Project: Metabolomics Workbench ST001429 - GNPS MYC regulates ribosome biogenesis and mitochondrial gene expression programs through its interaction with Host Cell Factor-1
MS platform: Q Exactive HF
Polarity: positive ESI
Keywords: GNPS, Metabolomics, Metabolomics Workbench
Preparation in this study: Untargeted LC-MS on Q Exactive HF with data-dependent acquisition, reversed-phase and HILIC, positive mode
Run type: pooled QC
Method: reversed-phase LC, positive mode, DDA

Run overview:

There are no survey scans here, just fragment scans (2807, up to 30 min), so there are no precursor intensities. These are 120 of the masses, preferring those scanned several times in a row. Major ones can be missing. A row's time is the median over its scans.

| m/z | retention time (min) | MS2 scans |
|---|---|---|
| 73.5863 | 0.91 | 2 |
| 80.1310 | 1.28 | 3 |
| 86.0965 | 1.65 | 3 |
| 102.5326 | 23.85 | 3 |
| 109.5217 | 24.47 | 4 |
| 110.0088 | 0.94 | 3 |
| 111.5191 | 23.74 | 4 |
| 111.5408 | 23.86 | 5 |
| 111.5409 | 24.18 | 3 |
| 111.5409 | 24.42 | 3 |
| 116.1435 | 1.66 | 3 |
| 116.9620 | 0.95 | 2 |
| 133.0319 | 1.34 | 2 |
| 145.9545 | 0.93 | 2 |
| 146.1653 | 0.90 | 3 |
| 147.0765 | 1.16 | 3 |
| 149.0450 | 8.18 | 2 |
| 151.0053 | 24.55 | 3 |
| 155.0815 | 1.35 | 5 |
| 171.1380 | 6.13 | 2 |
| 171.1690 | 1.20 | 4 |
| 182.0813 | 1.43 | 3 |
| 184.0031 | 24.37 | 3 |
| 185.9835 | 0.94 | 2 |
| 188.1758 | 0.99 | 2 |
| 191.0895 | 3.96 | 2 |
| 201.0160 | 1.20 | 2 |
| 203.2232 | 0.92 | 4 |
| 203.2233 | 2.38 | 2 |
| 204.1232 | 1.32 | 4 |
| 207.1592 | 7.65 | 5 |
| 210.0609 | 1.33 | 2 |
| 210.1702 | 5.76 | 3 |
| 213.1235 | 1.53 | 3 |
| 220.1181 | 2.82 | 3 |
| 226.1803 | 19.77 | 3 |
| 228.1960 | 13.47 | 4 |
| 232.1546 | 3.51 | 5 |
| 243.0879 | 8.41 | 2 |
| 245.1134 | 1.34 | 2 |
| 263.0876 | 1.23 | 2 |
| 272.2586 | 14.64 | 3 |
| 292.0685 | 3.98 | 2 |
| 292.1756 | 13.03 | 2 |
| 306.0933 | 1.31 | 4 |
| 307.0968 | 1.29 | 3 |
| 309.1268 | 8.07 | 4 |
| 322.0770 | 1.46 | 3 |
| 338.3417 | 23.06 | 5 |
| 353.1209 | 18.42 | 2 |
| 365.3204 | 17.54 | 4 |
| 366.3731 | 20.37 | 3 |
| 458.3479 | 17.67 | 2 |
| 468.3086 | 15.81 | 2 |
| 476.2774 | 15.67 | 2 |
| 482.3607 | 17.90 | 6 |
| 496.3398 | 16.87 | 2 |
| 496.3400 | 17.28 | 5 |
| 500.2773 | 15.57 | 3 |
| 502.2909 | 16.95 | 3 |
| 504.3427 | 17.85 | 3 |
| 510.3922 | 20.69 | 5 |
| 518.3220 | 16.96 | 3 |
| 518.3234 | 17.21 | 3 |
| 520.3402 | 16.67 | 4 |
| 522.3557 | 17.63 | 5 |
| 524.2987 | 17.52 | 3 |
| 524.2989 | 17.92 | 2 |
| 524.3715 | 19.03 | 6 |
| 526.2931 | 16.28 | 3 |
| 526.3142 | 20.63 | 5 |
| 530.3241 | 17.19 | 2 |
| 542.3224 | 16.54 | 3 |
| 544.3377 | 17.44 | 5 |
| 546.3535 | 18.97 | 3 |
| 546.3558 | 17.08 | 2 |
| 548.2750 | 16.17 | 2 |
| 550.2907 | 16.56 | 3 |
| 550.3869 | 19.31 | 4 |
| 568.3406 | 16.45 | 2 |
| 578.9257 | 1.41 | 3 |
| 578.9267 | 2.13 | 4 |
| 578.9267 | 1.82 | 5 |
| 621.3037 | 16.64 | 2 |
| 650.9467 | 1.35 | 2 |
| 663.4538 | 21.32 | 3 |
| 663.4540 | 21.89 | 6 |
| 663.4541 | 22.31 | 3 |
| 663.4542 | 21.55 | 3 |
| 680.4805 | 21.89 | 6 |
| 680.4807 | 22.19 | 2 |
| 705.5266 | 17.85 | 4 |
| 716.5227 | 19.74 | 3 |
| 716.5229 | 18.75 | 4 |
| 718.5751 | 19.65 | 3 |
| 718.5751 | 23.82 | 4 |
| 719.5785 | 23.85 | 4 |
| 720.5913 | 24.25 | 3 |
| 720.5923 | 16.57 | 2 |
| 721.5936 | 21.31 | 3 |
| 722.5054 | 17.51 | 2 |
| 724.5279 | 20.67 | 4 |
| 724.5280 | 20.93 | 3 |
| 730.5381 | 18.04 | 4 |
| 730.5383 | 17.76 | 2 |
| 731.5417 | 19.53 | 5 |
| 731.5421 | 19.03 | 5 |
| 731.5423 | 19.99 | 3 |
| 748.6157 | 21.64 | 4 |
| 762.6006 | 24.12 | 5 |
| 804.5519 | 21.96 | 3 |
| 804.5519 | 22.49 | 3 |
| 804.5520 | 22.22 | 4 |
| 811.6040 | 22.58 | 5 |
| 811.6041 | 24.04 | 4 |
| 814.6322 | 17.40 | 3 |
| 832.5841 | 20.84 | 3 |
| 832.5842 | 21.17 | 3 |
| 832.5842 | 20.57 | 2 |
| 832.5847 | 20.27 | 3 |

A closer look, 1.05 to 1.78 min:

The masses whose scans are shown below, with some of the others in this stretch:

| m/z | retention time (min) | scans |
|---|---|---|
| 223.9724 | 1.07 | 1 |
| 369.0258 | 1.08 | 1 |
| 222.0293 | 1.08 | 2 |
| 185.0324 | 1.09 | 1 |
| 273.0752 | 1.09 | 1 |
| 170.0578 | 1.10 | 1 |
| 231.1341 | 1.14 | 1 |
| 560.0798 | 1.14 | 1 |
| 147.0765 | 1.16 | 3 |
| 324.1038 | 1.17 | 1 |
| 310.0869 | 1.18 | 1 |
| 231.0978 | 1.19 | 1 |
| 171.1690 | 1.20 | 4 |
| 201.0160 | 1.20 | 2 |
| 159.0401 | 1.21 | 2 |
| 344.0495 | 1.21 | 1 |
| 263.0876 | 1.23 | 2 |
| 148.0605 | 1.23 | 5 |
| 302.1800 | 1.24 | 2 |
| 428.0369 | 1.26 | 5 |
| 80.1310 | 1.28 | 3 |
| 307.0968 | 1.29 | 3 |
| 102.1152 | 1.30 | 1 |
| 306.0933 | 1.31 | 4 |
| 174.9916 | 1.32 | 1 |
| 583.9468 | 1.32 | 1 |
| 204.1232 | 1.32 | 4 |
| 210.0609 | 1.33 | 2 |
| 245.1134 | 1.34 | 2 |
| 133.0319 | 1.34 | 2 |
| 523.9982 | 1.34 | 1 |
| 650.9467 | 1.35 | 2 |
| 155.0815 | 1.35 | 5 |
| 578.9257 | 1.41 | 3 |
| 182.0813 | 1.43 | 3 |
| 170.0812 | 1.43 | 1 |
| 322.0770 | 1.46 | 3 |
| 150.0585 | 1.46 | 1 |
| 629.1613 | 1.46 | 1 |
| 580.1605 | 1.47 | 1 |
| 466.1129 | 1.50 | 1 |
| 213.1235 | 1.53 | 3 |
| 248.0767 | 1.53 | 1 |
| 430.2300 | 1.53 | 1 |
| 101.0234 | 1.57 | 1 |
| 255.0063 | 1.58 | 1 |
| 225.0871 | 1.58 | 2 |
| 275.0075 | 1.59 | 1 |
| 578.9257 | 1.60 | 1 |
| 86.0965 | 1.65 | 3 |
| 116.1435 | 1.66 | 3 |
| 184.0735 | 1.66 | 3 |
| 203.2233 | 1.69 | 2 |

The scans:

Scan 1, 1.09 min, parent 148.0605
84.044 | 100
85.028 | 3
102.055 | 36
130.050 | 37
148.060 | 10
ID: [M+H]+ of glutamic acid (C5H9NO4); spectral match. NC(CCC(=O)O)C(=O)O.
Fragment ions: 84.044: C4H6NO+ loss of CH2O2 + H2O; 85.028: C4H5O2+ loss of CH5NO2; 102.055: C4H8NO2+ loss of CH2O2; 130.050: C5H8NO3+ loss of H2O; 148.060: C5H10NO4+ precursor

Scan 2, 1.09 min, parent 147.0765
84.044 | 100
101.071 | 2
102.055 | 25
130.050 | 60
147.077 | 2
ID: Putatively Glutamine (C5H10N2O3, [M+H]+): N=C(O)CCC(N)C(=O)O. Class: Organic acids and derivatives > Carboxylic acids and derivatives.
Fragment ions: 84.044: C4H6NO+ loss of CH5NO2; 101.071: C4H9N2O+ loss of CH2O2; 102.055: C4H8NO2+ loss of CH3NO; 130.050: C5H8NO3+ loss of NH3; 147.077: C5H11N2O3+ precursor

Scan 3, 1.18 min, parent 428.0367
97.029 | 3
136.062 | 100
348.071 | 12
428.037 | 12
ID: [M+H]+ of C10H15N5O10P2; best candidate, uncertain: Adenosine 5'-diphosphate, Nc1ncnc2c1ncn2C1OC(COP(=O)(O)OP(=O)(O)O)C(O)C1O. (p = 0.69). Class: Purine nucleotides.
Structure candidates for C10H15N5O10P2 [M+H]+, most likely first: Adenosine 5'-diphosphate, Nc1ncnc2c1ncn2C1OC(COP(=O)(O)OP(=O)(O)O)C(O)C1O (0.69); Adenosine 3',5'-diphosphate, Nc1ncnc2c1ncn2C1OC(COP(=O)(O)O)C(OP(=O)(O)O)C1O (0.05); none of these (0.26)
Fragment ions: 136.062: C5H6N5+; 348.071: C10H15N5O7P+ loss of HPO3; 428.037: C10H16N5O10P2+ precursor

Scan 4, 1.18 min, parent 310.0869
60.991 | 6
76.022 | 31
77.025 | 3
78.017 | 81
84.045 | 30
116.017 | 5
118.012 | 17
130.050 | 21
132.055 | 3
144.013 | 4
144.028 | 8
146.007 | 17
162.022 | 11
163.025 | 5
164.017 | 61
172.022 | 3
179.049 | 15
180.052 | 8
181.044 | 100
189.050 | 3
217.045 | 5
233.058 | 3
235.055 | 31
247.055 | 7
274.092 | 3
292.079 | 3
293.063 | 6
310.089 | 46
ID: Neutral losses: C2H5NO2 to 235.055, C5H7NO3 to 181.044. Low-mass fragments fit 130.050 C5H8NO3+, 84.045 C4H6NO+.

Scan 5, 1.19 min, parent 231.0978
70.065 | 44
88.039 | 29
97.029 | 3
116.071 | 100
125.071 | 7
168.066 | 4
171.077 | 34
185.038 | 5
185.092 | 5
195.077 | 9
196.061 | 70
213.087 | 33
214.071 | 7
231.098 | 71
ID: Likely Aspartyl-proline, NC(CC(=O)O)C(=O)N1CCCC1C(=O)O or a close isomer (C9H14N2O5, [M+H]+). (p = 0.71). Class: Carboxylic acids and derivatives.
Fragment ions: 70.065: C4H8N+; 88.039: C3H6NO2+; 116.071: C5H10NO2+; 125.071: C6H9N2O+; 168.066: C8H10NO3+ loss of CH5NO2; 171.077: C7H11N2O3+ loss of C2H4O2; 185.092: C8H13N2O3+ loss of CH2O2; 195.077: C9H11N2O3+ loss of 2 H2O; 196.061: C9H10NO4+ loss of H2O + NH3; 213.087: C9H13N2O4+ loss of H2O; 214.071: C9H12NO5+ loss of NH3; 231.098: C9H15N2O5+ precursor

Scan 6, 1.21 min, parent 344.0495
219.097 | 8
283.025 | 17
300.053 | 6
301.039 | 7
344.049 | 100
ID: The ion is C10H15KN3O8+. This ion alone may not settle the call.

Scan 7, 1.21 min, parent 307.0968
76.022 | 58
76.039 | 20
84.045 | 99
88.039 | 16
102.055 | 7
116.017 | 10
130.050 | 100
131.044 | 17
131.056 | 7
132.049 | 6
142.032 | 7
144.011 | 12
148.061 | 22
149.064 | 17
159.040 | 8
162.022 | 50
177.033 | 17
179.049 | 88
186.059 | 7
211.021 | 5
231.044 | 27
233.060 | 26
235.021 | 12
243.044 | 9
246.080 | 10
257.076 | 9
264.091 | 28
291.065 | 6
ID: The ion is C10H16N3O8+. The selected precursor is its M+1 isotope peak.

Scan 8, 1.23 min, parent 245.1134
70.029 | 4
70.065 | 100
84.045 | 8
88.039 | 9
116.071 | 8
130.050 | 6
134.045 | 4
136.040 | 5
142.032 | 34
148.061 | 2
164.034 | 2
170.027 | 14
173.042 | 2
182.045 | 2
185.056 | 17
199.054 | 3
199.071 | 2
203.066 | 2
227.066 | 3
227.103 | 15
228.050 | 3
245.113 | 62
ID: Tentatively Prolylglutamic acid, O=C(O)CCC(NC(=O)C1CCCN1)C(=O)O or a related isomer (C10H16N2O5, [M+H]+). (p = 0.60). Class: Carboxylic acids and derivatives.
Fragment ions: 70.065: C4H8N+; 84.045: C4H6NO+; 88.039: C3H6NO2+; 116.071: C5H10NO2+; 130.050: C5H8NO3+; 136.040: C7H6NO2+; 185.056: C7H9N2O4+ loss of C3H8O; 227.103: C10H15N2O4+ loss of H2O; 245.113: C10H17N2O5+ precursor

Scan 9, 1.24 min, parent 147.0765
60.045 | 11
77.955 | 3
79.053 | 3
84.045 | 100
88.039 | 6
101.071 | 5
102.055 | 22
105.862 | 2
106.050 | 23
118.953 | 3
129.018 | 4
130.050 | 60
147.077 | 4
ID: Likely Glutamine, NC(=O)CCC(N)C(=O)O (C5H10N2O3, [M+H]+). (p = 0.89). Class: Carboxylic acids and derivatives.
Structure candidates for C5H10N2O3 [M+H]+, most likely first: Glutamine, NC(=O)CCC(N)C(=O)O (0.89); none of these (0.11)
Fragment ions: 60.045: C2H6NO+ loss of C3H5NO2; 84.045: C4H6NO+ loss of CH5NO2; 88.039: C3H6NO2+ loss of C2H5NO; 101.071: C4H9N2O+ loss of CH2O2; 102.055: C4H8NO2+ loss of CH3NO; 106.050: C3H8NO3+ loss of C2H3N; 130.050: C5H8NO3+ loss of NH3; 147.077: C5H11N2O3+ precursor

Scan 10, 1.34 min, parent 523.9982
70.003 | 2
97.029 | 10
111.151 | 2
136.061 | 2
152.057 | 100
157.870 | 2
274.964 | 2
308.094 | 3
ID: Tentatively Guanosine triphosphate, Nc1nc2c(ncn2C2OC(COP(=O)(O)OP(=O)(O)OP(=O)(O)O)C(O)C2O)c(=O)[nH]1 or a related isomer (C10H16N5O14P3, [M+H]+). (p = 0.70). Class: Purine nucleotides.
Structure candidates for C10H16N5O14P3 [M+H]+, most likely first: Guanosine triphosphate, Nc1nc2c(ncn2C2OC(COP(=O)(O)OP(=O)(O)OP(=O)(O)O)C(O)C2O)c(=O)[nH]1 (0.34); 8-hydroxy-ATP, Nc1ncnc2c1nc(O)n2C1OC(COP(=O)(O)OP(=O)(O)OP(=O)(O)O)C(O)C1O (0.07); Nc1ncnc2c1N1OC1N2C1OC(COP(=O)(O)OP(=O)(O)OP(=O)(O)O)C(O)C1O (0.06); N=c1nc(O)c2ncn(C3OC(COP(=O)(O)OP(=O)(O)O)C(OP(=O)(O)O)C3O)c2[nH]1 (0.04); none of these (0.49)
Fragment ions: 97.029: C5H5O2+; 152.057: C5H6N5O+

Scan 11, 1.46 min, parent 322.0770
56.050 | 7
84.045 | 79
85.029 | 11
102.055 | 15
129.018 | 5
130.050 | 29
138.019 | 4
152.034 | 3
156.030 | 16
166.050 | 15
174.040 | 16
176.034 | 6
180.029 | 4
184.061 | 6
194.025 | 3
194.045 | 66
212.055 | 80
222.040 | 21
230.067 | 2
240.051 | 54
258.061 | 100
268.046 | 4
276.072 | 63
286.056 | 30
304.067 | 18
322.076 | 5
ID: C11H16NO10+; most likely C11H15NO10 as [M+H]+. No structure assigned. (p = 0.99). Class: Carboxylic acids and derivatives.
Structure candidates for C11H15NO10 [M+H]+, most likely first: O=C(O)CCC(NC(=O)CC(O)(CC(=O)O)C(=O)O)C(=O)O (0.37); O=C(O)CCC(NC(=O)C(O)(CC(=O)O)CC(=O)O)C(=O)O (0.11); NC(CCC(=O)O)C(=O)OC(CC(=O)O)(CC(=O)O)C(=O)O (0.06); none of these (0.46)
Fragment ions: 56.050: C3H6N+; 84.045: C4H6NO+; 85.029: C4H5O2+; 102.055: C4H8NO2+; 129.018: C5H5O4+; 130.050: C5H8NO3+; 138.019: C6H4NO3+; 156.030: C6H6NO4+; 166.050: C8H8NO3+; 174.040: C6H8NO5+; 176.034: C9H6NO3+; 184.061: C8H10NO4+; 194.045: C9H8NO4+; 212.055: C9H10NO5+; 222.040: C10H8NO5+; 240.051: C10H10NO6+; 258.061: C10H12NO7+ loss of CH2O2 + H2O; 268.046: C11H10NO7+ loss of 3 H2O; 276.072: C10H14NO8+ loss of CH2O2; 286.056: C11H12NO8+ loss of 2 H2O; 304.067: C11H14NO9+ loss of H2O; 322.076: C11H16NO10+ precursor

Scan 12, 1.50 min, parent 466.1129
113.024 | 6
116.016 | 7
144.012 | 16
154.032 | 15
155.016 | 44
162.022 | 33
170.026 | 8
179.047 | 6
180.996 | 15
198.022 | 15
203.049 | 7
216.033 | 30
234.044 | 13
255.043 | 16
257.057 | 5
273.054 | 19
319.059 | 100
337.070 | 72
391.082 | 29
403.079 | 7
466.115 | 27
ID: C16H24N3O11S+; most likely C16H23N3O11S as [M+H]+. No structure assigned. (p = 0.85). Class: Carboxylic acids and derivatives.
Fragment ions: 113.024: C5H5O3+; 116.016: C4H6NOS+; 144.012: C5H6NO2S+; 154.032: C7H8NOS+; 155.016: C7H7O2S+; 162.022: C5H8NO3S+; 170.026: C7H8NO2S+; 180.996: C8H5O3S+; 198.022: C8H8NO3S+; 216.033: C8H10NO4S+; 234.044: C8H12NO5S+; 273.054: C10H13N2O5S+; 319.059: C11H15N2O7S+; 337.070: C11H17N2O8S+; 466.115: C16H24N3O11S+ precursor

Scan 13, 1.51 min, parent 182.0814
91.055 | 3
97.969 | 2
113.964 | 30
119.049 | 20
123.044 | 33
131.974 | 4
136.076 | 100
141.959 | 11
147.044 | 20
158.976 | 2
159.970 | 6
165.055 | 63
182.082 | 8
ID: [M+H]+ of Tyrosine (C9H11NO3); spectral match. NC(Cc1ccc(O)cc1)C(=O)O.
Fragment ions: 91.055: C7H7+ loss of C2H5NO3; 119.049: C8H7O+ loss of CH5NO2; 123.044: C7H7O2+ loss of C2H5NO; 136.076: C8H10NO+ loss of CH2O2; 147.044: C9H7O2+ loss of H2O + NH3; 165.055: C9H9O3+ loss of NH3; 182.082: C9H12NO3+ precursor

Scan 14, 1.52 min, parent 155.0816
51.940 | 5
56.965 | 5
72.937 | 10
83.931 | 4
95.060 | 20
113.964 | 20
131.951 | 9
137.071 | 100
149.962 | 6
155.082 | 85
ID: C7H11N2O2+; most likely C7H10N2O2 as [M+H]+. No structure assigned. (p = 0.97).
Fragment ions: 95.060: C5H7N2+ loss of C2H4O2; 137.071: C7H9N2O+ loss of H2O; 155.082: C7H11N2O2+ precursor

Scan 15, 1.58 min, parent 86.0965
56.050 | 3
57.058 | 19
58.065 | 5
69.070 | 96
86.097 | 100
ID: The ion is C5H12N+. May be an in-source fragment. (p = 1.00).
Fragment ions: 58.065: C3H8N+ loss of C2H4; 69.070: C5H9+ loss of NH3; 86.097: C5H12N+ precursor

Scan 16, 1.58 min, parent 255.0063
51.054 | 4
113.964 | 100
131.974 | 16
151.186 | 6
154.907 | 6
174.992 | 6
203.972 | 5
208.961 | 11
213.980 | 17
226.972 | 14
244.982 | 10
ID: Reads as inorganic or metal-containing ion. (p = 0.65)

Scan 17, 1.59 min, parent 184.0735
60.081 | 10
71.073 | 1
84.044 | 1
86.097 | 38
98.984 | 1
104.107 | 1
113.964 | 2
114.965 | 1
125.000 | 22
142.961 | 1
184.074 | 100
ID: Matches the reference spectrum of Phosphocholine. Formula C5H15NO4P, ion [M]+, structure C[N+](C)(C)CCOP(=O)(O)O. (Organic nitrogen compounds > Organonitrogen compounds).
Fragment ions: 60.081: C3H10N+ protonated trimethylamine; 86.097: C5H12N+ loss of H3PO4; 98.984: H4O4P+ loss of C5H11N; 104.107: C5H14NO+ choline; 125.000: C2H6O4P+ loss of C3H9N; 184.074: C5H15NO4P+ precursor

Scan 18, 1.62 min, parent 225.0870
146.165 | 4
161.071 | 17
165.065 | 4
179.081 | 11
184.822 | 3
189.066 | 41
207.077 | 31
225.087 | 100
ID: C10H13N2O4+; most likely C10H12N2O4 as [M+H]+. No structure assigned. (p = 0.82).
Structure candidates for C10H12N2O4 [M+H]+, most likely first: 3-[5-(2-carboxyethyl)pyrazin-2-yl]propanoic acid, O=C(O)CCc1cnc(CCC(=O)O)cn1 (0.20); none of these (0.80)
Fragment ions: 161.071: C9H9N2O+ loss of CH2O2 + H2O; 179.081: C9H11N2O2+ loss of CH2O2; 189.066: C10H9N2O2+ loss of 2 H2O; 207.077: C10H11N2O3+ loss of H2O; 225.087: C10H13N2O4+ precursor

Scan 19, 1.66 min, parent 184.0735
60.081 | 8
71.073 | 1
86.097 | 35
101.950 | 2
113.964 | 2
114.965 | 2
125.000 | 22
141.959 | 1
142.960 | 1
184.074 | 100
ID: Phosphocholine, C[N+](C)(C)CCOP(=O)([O-])O; C5H15NO4P, [M]+. No standard was run. (p = 0.95).
Structure candidates for C5H14NO4P [M]+, most likely first: Phosphocholine, C[N+](C)(C)CCOP(=O)([O-])O (0.95); none of these (0.05)
Fragment ions: 60.081: C3H10N+ protonated trimethylamine; 86.097: C5H12N+ loss of H3PO4; 125.000: C2H6O4P+ loss of C3H9N; 184.074: C5H15NO4P+ precursor

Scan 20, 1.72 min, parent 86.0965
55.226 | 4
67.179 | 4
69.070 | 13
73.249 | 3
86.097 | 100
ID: The ion is C5H12N+. A better scan would help confirm this. (p = 0.98).
Fragment ions: 69.070: C5H9+ loss of NH3; 86.097: C5H12N+ precursor

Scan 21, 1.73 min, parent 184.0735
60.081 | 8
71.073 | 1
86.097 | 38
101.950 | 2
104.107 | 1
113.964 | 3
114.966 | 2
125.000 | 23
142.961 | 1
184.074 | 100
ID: Level 2: Phosphocholine | C5H15NO4P | [M]+ | O=P(O)(O)OCC[N+](C)(C)C.
Fragment ions: 60.081: C3H10N+ protonated trimethylamine; 86.097: C5H12N+ loss of H3PO4; 104.107: C5H14NO+ choline; 125.000: C2H6O4P+ loss of C3H9N; 184.074: C5H15NO4P+ precursor

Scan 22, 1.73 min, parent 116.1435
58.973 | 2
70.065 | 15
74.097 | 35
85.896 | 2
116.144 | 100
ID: C7H18N+; most likely C7H17N as [M+H]+. No structure assigned. (p = 0.95). Class: Organonitrogen compounds.
Structure candidates for C7H17N [M+H]+, most likely first: CCCN(CC)CC (0.11); N-methyl-N-propan-2-ylpropan-1-amine, CCCN(C)C(C)C (0.09); none of these (0.80)
Fragment ions: 74.097: C4H12N+ loss of C3H6; 116.144: C7H18N+ precursor

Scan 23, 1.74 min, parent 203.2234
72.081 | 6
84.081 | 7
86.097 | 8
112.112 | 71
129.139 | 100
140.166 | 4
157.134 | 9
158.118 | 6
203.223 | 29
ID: Spermine, NCCCNCCCCNCCCN; C10H26N4, [M+H]+. No standard was run. (p = 0.91). Class: Organonitrogen compounds.
Structure candidates for C10H26N4 [M+H]+, most likely first: Spermine, NCCCNCCCCNCCCN (0.91); none of these (0.09)
Fragment ions: 72.081: C4H10N+; 84.081: C5H10N+; 86.097: C5H12N+; 129.139: C7H17N2+ from *CCCCNCCCN; 203.223: C10H27N4+ precursor

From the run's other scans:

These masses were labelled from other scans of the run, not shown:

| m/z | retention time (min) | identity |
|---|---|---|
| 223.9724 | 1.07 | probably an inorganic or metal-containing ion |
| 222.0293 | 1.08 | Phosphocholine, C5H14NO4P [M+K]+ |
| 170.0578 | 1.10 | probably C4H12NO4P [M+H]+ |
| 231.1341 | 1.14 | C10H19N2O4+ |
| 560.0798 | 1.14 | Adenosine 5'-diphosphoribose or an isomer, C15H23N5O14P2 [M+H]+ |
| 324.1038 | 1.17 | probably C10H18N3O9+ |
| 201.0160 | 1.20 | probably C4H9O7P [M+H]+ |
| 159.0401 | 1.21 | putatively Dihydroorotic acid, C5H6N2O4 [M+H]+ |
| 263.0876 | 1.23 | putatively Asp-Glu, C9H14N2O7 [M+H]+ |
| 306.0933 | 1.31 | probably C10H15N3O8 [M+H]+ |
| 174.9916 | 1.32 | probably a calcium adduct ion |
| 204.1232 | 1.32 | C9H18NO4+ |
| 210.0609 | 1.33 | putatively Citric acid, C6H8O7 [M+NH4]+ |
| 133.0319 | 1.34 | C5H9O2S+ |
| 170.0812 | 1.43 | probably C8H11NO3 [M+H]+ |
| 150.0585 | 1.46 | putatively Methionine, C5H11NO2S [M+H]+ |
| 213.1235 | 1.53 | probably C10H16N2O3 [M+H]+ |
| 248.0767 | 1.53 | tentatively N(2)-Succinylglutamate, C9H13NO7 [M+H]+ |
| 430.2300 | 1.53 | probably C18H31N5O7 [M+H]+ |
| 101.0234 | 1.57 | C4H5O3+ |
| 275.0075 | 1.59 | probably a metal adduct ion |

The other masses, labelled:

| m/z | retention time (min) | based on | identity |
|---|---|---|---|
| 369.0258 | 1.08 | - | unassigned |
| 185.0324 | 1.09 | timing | probably [M+K]+ of the molecule that gives 147.0765 (putatively Glutamine) |
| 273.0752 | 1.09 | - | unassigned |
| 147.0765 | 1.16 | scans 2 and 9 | putatively Glutamine, C5H10N2O3 [M+H]+ |
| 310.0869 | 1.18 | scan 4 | unassigned |
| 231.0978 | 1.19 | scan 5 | likely Aspartyl-proline or an isomer, C9H14N2O5 [M+H]+ |
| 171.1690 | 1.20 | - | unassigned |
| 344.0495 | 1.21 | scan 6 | probably C10H15KN3O8+ |
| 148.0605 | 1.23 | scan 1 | putatively glutamic acid, C5H9NO4 [M+H]+ |
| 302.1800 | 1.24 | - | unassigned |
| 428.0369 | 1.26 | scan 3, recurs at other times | tentatively Adenosine 5'-diphosphate, C10H15N5O10P2 [M+H]+ (perhaps background, or a peak's tail) |
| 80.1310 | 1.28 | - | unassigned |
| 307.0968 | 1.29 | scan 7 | perhaps an isotope peak of C10H16N3O8+ |
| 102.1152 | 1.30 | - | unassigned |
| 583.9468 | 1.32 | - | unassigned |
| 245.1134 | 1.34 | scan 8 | tentatively Prolylglutamic acid or an isomer, C10H16N2O5 [M+H]+ |
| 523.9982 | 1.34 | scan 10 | tentatively Guanosine triphosphate or an isomer, C10H16N5O14P3 [M+H]+ |
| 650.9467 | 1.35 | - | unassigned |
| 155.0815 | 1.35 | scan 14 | probably C7H10N2O2 [M+H]+ |
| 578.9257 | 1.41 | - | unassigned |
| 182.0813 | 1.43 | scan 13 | putatively Tyrosine, C9H11NO3 [M+H]+ |
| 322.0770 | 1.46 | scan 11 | probably C11H15NO10 [M+H]+ |
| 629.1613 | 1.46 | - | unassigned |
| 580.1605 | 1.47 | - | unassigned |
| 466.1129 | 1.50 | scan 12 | probably C16H23N3O11S [M+H]+ |
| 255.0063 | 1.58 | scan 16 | probably an inorganic or metal-containing ion |
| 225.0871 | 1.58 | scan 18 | probably C10H12N2O4 [M+H]+ |
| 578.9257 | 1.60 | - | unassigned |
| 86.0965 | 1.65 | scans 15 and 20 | C5H12N+ |
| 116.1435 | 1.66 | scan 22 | probably C7H17N [M+H]+ |
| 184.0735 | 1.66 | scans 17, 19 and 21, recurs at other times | putatively Phosphocholine, C5H15NO4P [M]+ (perhaps background, or a peak's tail) |
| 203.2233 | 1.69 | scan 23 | Spermine, C10H26N4 [M+H]+ |

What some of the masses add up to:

- At 1.16 min, 2 masses probably come from one molecule, putatively Glutamine (C5H10N2O3): 147.0765 [M+H]+ and 185.0324 [M+K]+.